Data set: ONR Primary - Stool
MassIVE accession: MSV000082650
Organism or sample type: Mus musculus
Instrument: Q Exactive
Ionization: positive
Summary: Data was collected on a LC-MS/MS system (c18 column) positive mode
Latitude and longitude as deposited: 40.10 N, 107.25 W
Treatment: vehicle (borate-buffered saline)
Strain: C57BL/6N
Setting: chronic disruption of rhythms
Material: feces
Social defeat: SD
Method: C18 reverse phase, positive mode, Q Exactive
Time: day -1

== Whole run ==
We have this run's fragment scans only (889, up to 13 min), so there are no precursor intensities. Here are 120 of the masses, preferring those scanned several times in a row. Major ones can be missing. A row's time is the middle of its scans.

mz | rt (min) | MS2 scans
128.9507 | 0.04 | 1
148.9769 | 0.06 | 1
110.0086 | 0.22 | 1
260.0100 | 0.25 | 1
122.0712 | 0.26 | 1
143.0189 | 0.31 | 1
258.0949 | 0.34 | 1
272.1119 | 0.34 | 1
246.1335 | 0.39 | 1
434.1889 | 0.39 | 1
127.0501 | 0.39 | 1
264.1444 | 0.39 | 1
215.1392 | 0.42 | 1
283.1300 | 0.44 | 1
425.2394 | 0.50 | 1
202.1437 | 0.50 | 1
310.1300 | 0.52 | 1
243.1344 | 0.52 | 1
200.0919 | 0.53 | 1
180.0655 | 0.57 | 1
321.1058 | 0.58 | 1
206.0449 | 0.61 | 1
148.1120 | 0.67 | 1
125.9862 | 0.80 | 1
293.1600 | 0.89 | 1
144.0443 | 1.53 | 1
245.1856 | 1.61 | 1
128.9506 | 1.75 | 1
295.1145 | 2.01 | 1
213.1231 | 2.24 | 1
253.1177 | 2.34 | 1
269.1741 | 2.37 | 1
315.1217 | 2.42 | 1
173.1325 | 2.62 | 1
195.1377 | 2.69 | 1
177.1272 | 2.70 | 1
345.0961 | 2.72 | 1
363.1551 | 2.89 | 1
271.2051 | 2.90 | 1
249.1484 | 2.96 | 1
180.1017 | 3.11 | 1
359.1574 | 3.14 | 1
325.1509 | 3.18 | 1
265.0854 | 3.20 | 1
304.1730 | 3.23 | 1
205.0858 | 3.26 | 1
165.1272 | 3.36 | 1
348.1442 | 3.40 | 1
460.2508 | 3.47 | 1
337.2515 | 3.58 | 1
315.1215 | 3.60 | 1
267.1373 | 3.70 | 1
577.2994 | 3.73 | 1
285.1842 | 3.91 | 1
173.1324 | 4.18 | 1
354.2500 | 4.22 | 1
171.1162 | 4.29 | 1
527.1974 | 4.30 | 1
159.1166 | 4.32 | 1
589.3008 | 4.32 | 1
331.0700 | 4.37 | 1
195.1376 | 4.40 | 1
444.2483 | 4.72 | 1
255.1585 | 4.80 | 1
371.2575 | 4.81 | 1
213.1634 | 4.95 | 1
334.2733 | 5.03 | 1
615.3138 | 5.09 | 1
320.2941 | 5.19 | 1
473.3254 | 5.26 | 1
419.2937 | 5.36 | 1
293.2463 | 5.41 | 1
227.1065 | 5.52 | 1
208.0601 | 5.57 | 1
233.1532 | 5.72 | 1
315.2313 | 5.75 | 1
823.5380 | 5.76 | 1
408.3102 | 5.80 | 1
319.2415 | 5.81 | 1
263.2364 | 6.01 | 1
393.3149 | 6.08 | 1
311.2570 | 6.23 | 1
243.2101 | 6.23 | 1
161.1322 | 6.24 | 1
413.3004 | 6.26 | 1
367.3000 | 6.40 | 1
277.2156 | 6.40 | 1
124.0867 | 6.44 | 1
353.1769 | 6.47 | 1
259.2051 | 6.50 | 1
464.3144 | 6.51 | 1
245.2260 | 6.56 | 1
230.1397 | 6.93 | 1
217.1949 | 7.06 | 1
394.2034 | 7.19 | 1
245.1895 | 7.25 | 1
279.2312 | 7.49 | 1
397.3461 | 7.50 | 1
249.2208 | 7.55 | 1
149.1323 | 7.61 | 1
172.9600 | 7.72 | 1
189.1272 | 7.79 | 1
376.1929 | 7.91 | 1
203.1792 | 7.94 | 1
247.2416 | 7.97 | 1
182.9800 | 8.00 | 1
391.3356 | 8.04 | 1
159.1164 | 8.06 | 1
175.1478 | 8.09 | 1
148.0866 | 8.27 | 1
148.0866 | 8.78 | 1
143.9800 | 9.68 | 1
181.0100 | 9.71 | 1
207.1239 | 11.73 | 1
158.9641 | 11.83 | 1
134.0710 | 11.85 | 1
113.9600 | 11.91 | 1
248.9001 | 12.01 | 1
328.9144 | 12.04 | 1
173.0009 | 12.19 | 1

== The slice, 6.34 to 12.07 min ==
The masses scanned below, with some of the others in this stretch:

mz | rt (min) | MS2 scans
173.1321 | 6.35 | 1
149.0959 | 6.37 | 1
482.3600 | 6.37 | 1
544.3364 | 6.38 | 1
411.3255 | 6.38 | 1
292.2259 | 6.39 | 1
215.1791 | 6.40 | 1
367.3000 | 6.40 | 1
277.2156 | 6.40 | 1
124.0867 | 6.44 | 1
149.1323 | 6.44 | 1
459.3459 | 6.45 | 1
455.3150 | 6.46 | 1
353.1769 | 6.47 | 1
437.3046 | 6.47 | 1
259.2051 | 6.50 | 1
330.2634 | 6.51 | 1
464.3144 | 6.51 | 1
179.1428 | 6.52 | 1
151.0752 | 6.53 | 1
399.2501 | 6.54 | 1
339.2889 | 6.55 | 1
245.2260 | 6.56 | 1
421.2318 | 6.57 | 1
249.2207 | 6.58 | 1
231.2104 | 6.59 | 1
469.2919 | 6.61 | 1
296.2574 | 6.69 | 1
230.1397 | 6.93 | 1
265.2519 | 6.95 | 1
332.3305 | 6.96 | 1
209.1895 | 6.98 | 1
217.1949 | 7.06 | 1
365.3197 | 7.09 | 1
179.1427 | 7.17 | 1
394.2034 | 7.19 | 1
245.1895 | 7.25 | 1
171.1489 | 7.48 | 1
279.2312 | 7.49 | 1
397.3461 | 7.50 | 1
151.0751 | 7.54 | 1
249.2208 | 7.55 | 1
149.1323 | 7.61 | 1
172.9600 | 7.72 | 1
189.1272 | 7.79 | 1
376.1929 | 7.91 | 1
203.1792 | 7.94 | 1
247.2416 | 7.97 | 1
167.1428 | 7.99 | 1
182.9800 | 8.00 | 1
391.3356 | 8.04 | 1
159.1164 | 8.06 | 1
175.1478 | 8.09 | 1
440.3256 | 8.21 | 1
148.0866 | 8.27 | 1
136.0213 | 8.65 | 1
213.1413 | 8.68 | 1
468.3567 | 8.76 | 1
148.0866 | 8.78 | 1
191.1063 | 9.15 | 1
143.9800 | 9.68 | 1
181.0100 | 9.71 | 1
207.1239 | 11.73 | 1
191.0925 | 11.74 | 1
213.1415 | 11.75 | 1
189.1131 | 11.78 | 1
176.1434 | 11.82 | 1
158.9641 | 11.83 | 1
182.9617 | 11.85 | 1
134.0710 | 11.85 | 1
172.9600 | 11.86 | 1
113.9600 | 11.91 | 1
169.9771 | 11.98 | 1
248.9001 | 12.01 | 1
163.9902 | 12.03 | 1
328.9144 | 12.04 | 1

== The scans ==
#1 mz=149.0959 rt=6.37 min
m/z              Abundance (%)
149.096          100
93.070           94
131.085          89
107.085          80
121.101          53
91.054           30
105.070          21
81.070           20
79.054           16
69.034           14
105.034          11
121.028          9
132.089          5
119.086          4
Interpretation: The ion is C10H13O+. Confidence 1.00.
Assigned peaks: 149.096 = precursor | 131.085 = C10H11+ loss of H2O | 121.101 = C9H13+ loss of CO | 119.086 = C9H11+ loss of CH2O | 107.085 = C8H11+ loss of C2H2O | 105.070 = C8H9+ loss of C2H4O | 105.034 = C7H5O+ loss of C3H8 | 93.070 = C7H9+ loss of C3H4O | 91.054 = C7H7+ loss of C3H6O | 81.070 = C6H9+ loss of C4H4O | 79.054 = C6H7+ loss of C4H6O | 69.034 = C4H5O+ loss of C6H8

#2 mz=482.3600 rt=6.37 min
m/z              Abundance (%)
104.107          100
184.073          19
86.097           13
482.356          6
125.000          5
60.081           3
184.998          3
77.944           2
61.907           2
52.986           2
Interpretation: Lipid LPC O-16:0 (C24H52NO6P, [M+H]+), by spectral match. Branching and the place of the chain on the backbone are not determined. Belongs to ether lysophosphatidylcholine.
Assigned peaks: 482.356 = precursor | 184.073 = C5H15NO4P+ | 125.000 = C2H6O4P+ | 104.107 = C5H14NO+ | 86.097 = C5H12N+ | 60.081 = C3H10N+

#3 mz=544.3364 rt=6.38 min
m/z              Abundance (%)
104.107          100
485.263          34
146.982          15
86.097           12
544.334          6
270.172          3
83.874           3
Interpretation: Ion C26H52NNaO7P+, likely [M+Na]+ of C26H52NO7P; structure open. Confidence 0.99. Class: Glycerophospholipids.
Assigned peaks: 544.334 = precursor | 485.263 = C23H43NaO7P+ loss of C3H9N | 146.982 = C2H5NaO4P+ | 104.107 = C5H14NO+ | 86.097 = C5H12N+

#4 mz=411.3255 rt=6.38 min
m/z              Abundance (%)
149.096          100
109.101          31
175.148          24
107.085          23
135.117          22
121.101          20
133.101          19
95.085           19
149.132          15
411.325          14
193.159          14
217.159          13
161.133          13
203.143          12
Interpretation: The ion is C28H43O2+. Confidence 0.99.
Assigned peaks: 411.325 = precursor | 217.159 = C15H21O+ | 203.143 = C14H19O+ | 193.159 = C13H21O+ | 175.148 = C13H19+ | 161.133 = C12H17+ | 149.132 = C11H17+ | 149.096 = C10H13O+ | 135.117 = C10H15+ | 133.101 = C10H13+ | 121.101 = C9H13+ | 109.101 = C8H13+ | 107.085 = C8H11+ | 95.085 = C7H11+

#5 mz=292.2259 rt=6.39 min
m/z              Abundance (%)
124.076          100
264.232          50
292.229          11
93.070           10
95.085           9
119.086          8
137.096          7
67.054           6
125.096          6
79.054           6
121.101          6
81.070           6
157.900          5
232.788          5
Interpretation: The ion is C18H30NO2+. Confidence 0.96.
Candidates for C18H29NO2 [M+H]+, with the chance of each: N-(4-methoxyphenyl)undecanamide, CCCCCCCCCCC(=O)Nc1ccc(OC)cc1: 25% | other: 75%
Assigned peaks: 292.229 = precursor | 264.232 = C17H30NO+ loss of CO | 137.096 = C9H13O+ | 125.096 = C8H13O+ | 124.076 = C7H10NO+ | 121.101 = C9H13+ | 119.086 = C9H11+ | 95.085 = C7H11+ | 93.070 = C7H9+ | 81.070 = C6H9+ | 79.054 = C6H7+ | 67.054 = C5H7+

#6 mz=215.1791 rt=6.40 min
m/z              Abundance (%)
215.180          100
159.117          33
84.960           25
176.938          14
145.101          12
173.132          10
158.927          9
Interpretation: The ion is C16H23+. Confidence 0.97.
Candidates for C16H24O [M+H-H2O]+, with the chance of each: (3,5,5,8,8-pentamethyl-6,7-dihydronaphthalen-2-yl)methanol, Cc1cc2c(cc1CO)C(C)(C)CCC2(C)C: 14% | 1-(5,5,8,8-tetramethyl-6,7-dihydronaphthalen-2-yl)ethanol, CC(O)c1ccc2c(c1)C(C)(C)CCC2(C)C: 3% | other: 83%
Assigned peaks: 215.180 = precursor | 173.132 = C13H17+ loss of C3H6 | 159.117 = C12H15+ loss of C4H8 | 145.101 = C11H13+ loss of C5H10

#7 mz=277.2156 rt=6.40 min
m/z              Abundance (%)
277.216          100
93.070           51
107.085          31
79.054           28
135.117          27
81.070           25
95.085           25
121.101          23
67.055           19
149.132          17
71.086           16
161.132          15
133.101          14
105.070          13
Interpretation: The ion is C18H29O2+. Confidence 1.00.
Assigned peaks: 277.216 = precursor | 161.132 = C12H17+ | 149.132 = C11H17+ | 135.117 = C10H15+ | 133.101 = C10H13+ | 121.101 = C9H13+ | 107.085 = C8H11+ | 105.070 = C8H9+ | 95.085 = C7H11+ | 93.070 = C7H9+ | 81.070 = C6H9+ | 79.054 = C6H7+ | 71.086 = C5H11+ | 67.055 = C5H7+

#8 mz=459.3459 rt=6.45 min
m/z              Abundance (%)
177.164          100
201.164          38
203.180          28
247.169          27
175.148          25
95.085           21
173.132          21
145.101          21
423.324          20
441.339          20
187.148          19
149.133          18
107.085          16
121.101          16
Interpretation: Ion C29H47O4+, likely [M+H]+ of C29H46O4; structure open. Confidence 0.95. Class: Prenol lipids.
Assigned peaks: 423.324 = C29H43O2+ loss of 2 H2O | 247.169 = C16H23O2+ | 203.180 = C15H23+ | 201.164 = C15H21+ | 187.148 = C14H19+ | 177.164 = C13H21+ | 175.148 = C13H19+ | 173.132 = C13H17+ | 149.133 = C11H17+ | 145.101 = C11H13+ | 121.101 = C9H13+ | 107.085 = C8H11+ | 95.085 = C7H11+

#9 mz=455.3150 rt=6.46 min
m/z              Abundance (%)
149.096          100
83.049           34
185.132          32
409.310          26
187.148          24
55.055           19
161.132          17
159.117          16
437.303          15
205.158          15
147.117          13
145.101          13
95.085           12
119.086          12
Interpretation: The ion is C29H43O4+. Confidence 0.97.
Assigned peaks: 437.303 = C29H41O3+ loss of H2O | 409.310 = C28H41O2+ loss of CH2O2 | 205.158 = C14H21O+ | 187.148 = C14H19+ | 185.132 = C14H17+ | 161.132 = C12H17+ | 159.117 = C12H15+ | 149.096 = C10H13O+ | 147.117 = C11H15+ | 145.101 = C11H13+ | 119.086 = C9H11+ | 95.085 = C7H11+ | 83.049 = C5H7O+ | 55.055 = C4H7+

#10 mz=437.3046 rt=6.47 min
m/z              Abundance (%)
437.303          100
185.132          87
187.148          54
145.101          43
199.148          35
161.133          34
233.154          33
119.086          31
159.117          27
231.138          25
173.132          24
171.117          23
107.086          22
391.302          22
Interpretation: The ion is C29H41O3+. Confidence 1.00.
Assigned peaks: 437.303 = precursor | 233.154 = C15H21O2+ | 231.138 = C15H19O2+ | 199.148 = C15H19+ | 187.148 = C14H19+ | 185.132 = C14H17+ | 173.132 = C13H17+ | 171.117 = C13H15+ | 161.133 = C12H17+ | 159.117 = C12H15+ | 145.101 = C11H13+ | 119.086 = C9H11+ | 107.086 = C8H11+

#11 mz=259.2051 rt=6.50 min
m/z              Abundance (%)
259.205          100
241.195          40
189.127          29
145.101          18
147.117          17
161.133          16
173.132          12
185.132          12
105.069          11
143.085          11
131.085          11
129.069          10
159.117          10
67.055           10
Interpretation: The ion is C18H27O+. Confidence 1.00. Class: Fatty Acyls.
Assigned peaks: 259.205 = precursor | 241.195 = C18H25+ loss of H2O | 189.127 = C13H17O+ loss of C5H10 | 185.132 = C14H17+ loss of C4H10O | 173.132 = C13H17+ loss of C5H10O | 161.133 = C12H17+ loss of C6H10O | 159.117 = C12H15+ | 147.117 = C11H15+ | 145.101 = C11H13+ | 143.085 = C11H11+ | 131.085 = C10H11+ | 129.069 = C10H9+ | 105.069 = C8H9+ | 67.055 = C5H7+

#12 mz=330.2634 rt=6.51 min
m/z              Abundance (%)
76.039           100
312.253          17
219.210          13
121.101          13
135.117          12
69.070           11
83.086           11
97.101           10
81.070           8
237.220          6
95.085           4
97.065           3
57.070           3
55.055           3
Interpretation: Putatively 3-hydroxyhexadecanoyl glycine (C18H35NO4, [M+H]+): N(CC(=O)O)C(=O)CC(O)CCCCCCCCCCCCC The spectrum does not place double bonds or branches. Class: Organic acids and derivatives > Carboxylic acids and derivatives.
Assigned peaks: 312.253 = C18H34NO3+ loss of H2O | 237.220 = C16H29O+ loss of C2H7NO3 | 219.210 = C16H27+ | 135.117 = C10H15+ | 121.101 = C9H13+ | 97.101 = C7H13+ | 97.065 = C6H9O+ | 95.085 = C7H11+ | 83.086 = C6H11+ | 81.070 = C6H9+ | 76.039 = C2H6NO2+ | 69.070 = C5H9+ | 57.070 = C4H9+ | 55.055 = C4H7+

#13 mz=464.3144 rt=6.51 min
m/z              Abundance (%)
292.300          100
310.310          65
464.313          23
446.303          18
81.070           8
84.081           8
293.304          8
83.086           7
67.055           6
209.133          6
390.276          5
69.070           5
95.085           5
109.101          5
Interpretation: Ion C23H47NO6P+, likely [M+H]+ of C23H46NO6P; structure open. Confidence 0.96. Class: Glycerophospholipids.
Candidates for C23H46NO6P [M+H]+, with the chance of each: CCCCCC=CCC=CCCCCCCCCNCCOP(=O)(O)OCC(O)CO (in silico): 13% | other: 87%
Assigned peaks: 464.313 = precursor | 446.303 = C23H45NO5P+ loss of H2O | 390.276 = C20H41NO4P+ loss of C3H6O2 | 310.310 = C20H40NO+ | 292.300 = C20H38N+ | 209.133 = C16H17+ | 109.101 = C8H13+ | 95.085 = C7H11+ | 84.081 = C5H10N+ | 83.086 = C6H11+ | 81.070 = C6H9+ | 69.070 = C5H9+ | 67.055 = C5H7+

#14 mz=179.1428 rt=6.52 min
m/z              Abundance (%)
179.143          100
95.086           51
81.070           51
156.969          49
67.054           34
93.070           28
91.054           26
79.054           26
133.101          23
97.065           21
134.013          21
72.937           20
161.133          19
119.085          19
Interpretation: The ion is C12H19O+. Confidence 1.00.
Assigned peaks: 179.143 = precursor | 161.133 = C12H17+ loss of H2O | 133.101 = C10H13+ loss of C2H6O | 119.085 = C9H11+ loss of C3H8O | 97.065 = C6H9O+ loss of C6H10 | 95.086 = C7H11+ loss of C5H8O | 93.070 = C7H9+ loss of C5H10O | 91.054 = C7H7+ loss of C5H12O | 81.070 = C6H9+ loss of C6H10O | 79.054 = C6H7+ | 67.054 = C5H7+

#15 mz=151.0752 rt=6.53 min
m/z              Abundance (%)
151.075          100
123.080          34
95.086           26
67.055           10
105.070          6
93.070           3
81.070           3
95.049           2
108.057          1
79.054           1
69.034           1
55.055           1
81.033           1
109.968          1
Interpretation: The ion is C9H11O2+. Confidence 1.00.
Assigned peaks: 151.075 = precursor | 123.080 = C8H11O+ loss of CO | 105.070 = C8H9+ loss of CH2O2 | 95.086 = C7H11+ loss of C2O2 | 95.049 = C6H7O+ loss of C3H4O | 93.070 = C7H9+ loss of C2H2O2 | 81.070 = C6H9+ loss of C3H2O2 | 67.055 = C5H7+ loss of C4H4O2

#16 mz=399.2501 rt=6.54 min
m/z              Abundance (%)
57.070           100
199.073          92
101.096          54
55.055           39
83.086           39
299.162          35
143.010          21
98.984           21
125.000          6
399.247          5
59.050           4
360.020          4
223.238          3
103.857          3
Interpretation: Tri(butoxyethyl)phosphate, CCCCOCCOP(=O)(OCCOCCCC)OCCOCCCC; C18H39O7P, [M+H]+. No standard was run. Confidence 0.97. Class: Organic phosphoric acids and derivatives.
Candidates for C18H39O7P [M+H]+, with the chance of each: Tri(butoxyethyl)phosphate, CCCCOCCOP(=O)(OCCOCCCC)OCCOCCCC: 97% | other: 3%
Assigned peaks: 399.247 = precursor | 299.162 = C12H28O6P+ (*OP(=O)(OCCOCCCC)OCCOCCCC) | 199.073 = C6H16O5P+ | 143.010 = C2H8O5P+ | 125.000 = C2H6O4P+ | 101.096 = C6H13O+ (*CCOCCCC) | 98.984 = H4O4P+ | 83.086 = C6H11+ | 57.070 = C4H9+ (*CCCC) | 55.055 = C4H7+

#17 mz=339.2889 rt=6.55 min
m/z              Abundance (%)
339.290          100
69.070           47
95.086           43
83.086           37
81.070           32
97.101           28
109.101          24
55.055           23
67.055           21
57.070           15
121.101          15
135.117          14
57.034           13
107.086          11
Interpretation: Ion C21H39O3+, likely [M+H-H2O]+ of C21H40O4; structure open. Confidence 0.98. Class: Glycerolipids.
Assigned peaks: 339.290 = precursor | 135.117 = C10H15+ | 121.101 = C9H13+ | 109.101 = C8H13+ | 107.086 = C8H11+ | 97.101 = C7H13+ | 95.086 = C7H11+ | 83.086 = C6H11+ | 81.070 = C6H9+ | 69.070 = C5H9+ | 67.055 = C5H7+ | 57.070 = C4H9+ | 57.034 = C3H5O+ | 55.055 = C4H7+

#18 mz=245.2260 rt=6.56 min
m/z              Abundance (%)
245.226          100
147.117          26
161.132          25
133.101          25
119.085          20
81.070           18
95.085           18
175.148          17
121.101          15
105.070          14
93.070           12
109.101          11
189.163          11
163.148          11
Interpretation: The ion is C18H29+. Confidence 1.00.
Assigned peaks: 245.226 = precursor | 189.163 = C14H21+ loss of C4H8 | 175.148 = C13H19+ loss of C5H10 | 163.148 = C12H19+ loss of C6H10 | 161.132 = C12H17+ loss of C6H12 | 147.117 = C11H15+ loss of C7H14 | 133.101 = C10H13+ | 121.101 = C9H13+ | 119.085 = C9H11+ | 109.101 = C8H13+ | 105.070 = C8H9+ | 95.085 = C7H11+ | 93.070 = C7H9+ | 81.070 = C6H9+

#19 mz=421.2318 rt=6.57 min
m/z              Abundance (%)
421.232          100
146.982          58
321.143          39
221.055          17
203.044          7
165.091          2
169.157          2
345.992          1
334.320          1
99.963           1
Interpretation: Appears at about the same time as scan 16, and the two masses fit one molecule, C18H39O7P, as [M+H]+ there and [M+Na]+ here. The ion is then C18H39NaO7P+.
Candidates for C18H39O7P [M+Na]+, with the chance of each: Tri(butoxyethyl)phosphate, CCCCOCCOP(=O)(OCCOCCCC)OCCOCCCC: 17% | other: 83%
Assigned peaks: 421.232 = precursor | 321.143 = C12H27NaO6P+ | 221.055 = C6H15NaO5P+ | 203.044 = C6H13NaO4P+ | 146.982 = C2H5NaO4P+

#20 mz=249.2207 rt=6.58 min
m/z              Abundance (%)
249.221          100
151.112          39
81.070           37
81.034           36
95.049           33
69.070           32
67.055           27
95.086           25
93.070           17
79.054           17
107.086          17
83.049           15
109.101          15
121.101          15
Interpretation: The ion is C17H29O+. Confidence 0.98.
Assigned peaks: 249.221 = precursor | 151.112 = C10H15O+ loss of C7H14 | 121.101 = C9H13+ | 109.101 = C8H13+ | 107.086 = C8H11+ | 95.086 = C7H11+ | 95.049 = C6H7O+ | 93.070 = C7H9+ | 83.049 = C5H7O+ | 81.070 = C6H9+ | 81.034 = C5H5O+ | 79.054 = C6H7+ | 69.070 = C5H9+ | 67.055 = C5H7+

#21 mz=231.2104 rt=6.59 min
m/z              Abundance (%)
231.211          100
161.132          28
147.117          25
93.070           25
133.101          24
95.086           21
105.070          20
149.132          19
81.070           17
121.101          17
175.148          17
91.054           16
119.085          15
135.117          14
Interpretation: The ion is C17H27+. Confidence 1.00.
Assigned peaks: 231.211 = precursor | 175.148 = C13H19+ loss of C4H8 | 161.132 = C12H17+ loss of C5H10 | 149.132 = C11H17+ loss of C6H10 | 147.117 = C11H15+ loss of C6H12 | 135.117 = C10H15+ loss of C7H12 | 133.101 = C10H13+ loss of C7H14 | 121.101 = C9H13+ | 119.085 = C9H11+ | 105.070 = C8H9+ | 95.086 = C7H11+ | 93.070 = C7H9+ | 91.054 = C7H7+ | 81.070 = C6H9+

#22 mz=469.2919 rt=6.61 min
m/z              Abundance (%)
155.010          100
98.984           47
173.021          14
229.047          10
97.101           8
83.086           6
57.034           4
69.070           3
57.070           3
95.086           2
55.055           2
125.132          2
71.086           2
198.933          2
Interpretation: Lipid LPG O-16:1 (C22H45O8P, [M+H]+); chains and positions are not fixed. Confidence 0.93.
Assigned peaks: 229.047 = C6H14O7P+ | 173.021 = C3H10O6P+ | 155.010 = C3H8O5P+ | 98.984 = H4O4P+ | 97.101 = C7H13+ | 83.086 = C6H11+

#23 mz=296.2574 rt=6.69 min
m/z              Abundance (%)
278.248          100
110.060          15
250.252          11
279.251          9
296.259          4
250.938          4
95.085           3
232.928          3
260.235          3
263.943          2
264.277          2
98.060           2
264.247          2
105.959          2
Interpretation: Ion C18H34NO2+, likely [M+H]+ of C18H33NO2; structure open. Confidence 0.83.
Assigned peaks: 296.259 = precursor | 278.248 = C18H32NO+ loss of H2O | 250.252 = C17H32N+ loss of CH2O2 | 110.060 = C6H8NO+

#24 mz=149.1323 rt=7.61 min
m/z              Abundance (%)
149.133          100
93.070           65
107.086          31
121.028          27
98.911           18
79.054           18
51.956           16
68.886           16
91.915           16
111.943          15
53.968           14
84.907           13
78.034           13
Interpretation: The ion is C11H17+.

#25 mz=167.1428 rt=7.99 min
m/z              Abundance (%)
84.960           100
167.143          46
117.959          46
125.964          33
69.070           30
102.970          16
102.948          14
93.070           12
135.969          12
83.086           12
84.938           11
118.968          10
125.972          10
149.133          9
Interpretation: The ion is C11H19O+. Much of the strong signal is not assigned to this ion.

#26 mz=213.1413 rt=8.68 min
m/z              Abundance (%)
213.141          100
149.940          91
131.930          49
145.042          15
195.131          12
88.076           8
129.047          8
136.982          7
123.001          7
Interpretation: Losses from the precursor: H2O to 195.131.

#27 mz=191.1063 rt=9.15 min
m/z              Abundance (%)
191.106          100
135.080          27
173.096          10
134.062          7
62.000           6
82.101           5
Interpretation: Ion C12H15O2+, likely [M+H]+ of C12H14O2; structure open. Confidence 0.84.
Assigned peaks: 191.106 = precursor | 173.096 = C12H13O+ loss of H2O | 135.080 = C9H11O+ loss of C3H4O

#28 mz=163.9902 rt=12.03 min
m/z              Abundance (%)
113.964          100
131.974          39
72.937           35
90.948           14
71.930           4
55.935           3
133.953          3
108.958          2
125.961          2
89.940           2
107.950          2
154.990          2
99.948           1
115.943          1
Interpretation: Likely inorganic or metal-containing ion. Confidence 0.80.

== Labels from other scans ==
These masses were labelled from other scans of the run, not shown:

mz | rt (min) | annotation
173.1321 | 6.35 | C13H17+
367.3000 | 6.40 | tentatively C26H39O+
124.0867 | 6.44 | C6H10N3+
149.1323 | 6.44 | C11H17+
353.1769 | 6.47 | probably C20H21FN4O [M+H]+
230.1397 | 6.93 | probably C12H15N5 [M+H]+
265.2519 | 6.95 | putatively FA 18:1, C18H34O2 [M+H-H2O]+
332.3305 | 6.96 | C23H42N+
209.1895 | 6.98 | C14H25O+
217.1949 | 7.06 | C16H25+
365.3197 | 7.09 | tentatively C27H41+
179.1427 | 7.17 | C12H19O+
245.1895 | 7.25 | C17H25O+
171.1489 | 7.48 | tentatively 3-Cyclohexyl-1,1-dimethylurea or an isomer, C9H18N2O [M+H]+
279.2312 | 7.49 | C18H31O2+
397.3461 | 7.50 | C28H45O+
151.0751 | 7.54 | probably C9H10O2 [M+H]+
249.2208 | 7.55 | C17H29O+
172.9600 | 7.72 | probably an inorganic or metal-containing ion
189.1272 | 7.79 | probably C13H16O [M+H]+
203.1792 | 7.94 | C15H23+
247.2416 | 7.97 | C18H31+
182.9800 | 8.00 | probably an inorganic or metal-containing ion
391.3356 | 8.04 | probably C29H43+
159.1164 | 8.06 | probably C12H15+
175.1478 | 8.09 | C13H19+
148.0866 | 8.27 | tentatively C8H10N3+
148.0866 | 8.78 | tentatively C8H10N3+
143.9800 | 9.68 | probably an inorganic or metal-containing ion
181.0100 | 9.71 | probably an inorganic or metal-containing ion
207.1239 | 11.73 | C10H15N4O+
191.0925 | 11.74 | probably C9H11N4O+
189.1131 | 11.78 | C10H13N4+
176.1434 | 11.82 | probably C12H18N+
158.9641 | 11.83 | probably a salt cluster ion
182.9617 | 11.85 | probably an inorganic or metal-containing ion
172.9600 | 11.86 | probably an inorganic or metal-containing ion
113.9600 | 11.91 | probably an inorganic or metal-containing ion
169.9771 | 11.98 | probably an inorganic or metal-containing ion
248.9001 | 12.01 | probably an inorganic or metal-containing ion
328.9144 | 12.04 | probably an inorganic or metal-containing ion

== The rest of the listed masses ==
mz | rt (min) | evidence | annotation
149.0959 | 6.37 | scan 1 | C10H13O+
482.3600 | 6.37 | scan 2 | putatively LPC O-16:0, C24H52NO6P [M+H]+
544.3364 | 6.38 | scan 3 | probably C26H52NO7P [M+Na]+
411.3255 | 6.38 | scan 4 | C28H43O2+
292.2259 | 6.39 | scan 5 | C18H30NO2+
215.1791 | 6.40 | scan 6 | C16H23+
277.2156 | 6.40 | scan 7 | C18H29O2+
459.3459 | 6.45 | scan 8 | probably C29H46O4 [M+H]+
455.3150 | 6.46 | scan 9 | C29H43O4+
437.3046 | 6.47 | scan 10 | C29H41O3+
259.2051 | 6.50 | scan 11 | C18H27O+
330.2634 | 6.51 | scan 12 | putatively 3-hydroxyhexadecanoyl glycine or an isomer, C18H35NO4 [M+H]+
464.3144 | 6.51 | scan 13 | probably C23H46NO6P [M+H]+
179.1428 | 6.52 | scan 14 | C12H19O+
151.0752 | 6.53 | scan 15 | C9H11O2+
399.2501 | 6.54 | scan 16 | Tri(butoxyethyl)phosphate, C18H39O7P [M+H]+, usually a lab contaminant
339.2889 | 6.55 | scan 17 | probably C21H40O4 [M+H-H2O]+
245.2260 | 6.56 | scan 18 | C18H29+
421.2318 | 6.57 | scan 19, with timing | probably [M+Na]+ of the molecule that gives 399.2501 (Tri(butoxyethyl)phosphate), usually a lab contaminant
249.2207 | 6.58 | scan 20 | C17H29O+
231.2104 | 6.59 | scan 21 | C17H27+
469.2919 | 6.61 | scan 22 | LPG O-16:1, C22H45O8P [M+H]+
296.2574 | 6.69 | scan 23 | probably C18H33NO2 [M+H]+
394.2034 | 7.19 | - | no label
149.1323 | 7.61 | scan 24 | probably C11H17+
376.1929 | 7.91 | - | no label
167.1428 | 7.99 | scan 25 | probably C11H19O+ (the spectrum may be mixed)
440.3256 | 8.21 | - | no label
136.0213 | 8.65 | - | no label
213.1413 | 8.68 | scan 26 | no label
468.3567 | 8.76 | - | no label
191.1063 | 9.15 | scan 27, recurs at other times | probably C12H14O2 [M+H]+ (perhaps background, or a peak's tail)
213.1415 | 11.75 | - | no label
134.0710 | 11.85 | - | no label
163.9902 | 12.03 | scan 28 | probably an inorganic or metal-containing ion

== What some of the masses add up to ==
- At 6.54 min, 2 masses probably come from one molecule, Tri(butoxyethyl)phosphate (C18H39O7P), usually a lab contaminant: 399.2501 [M+H]+ and 421.2318 [M+Na]+.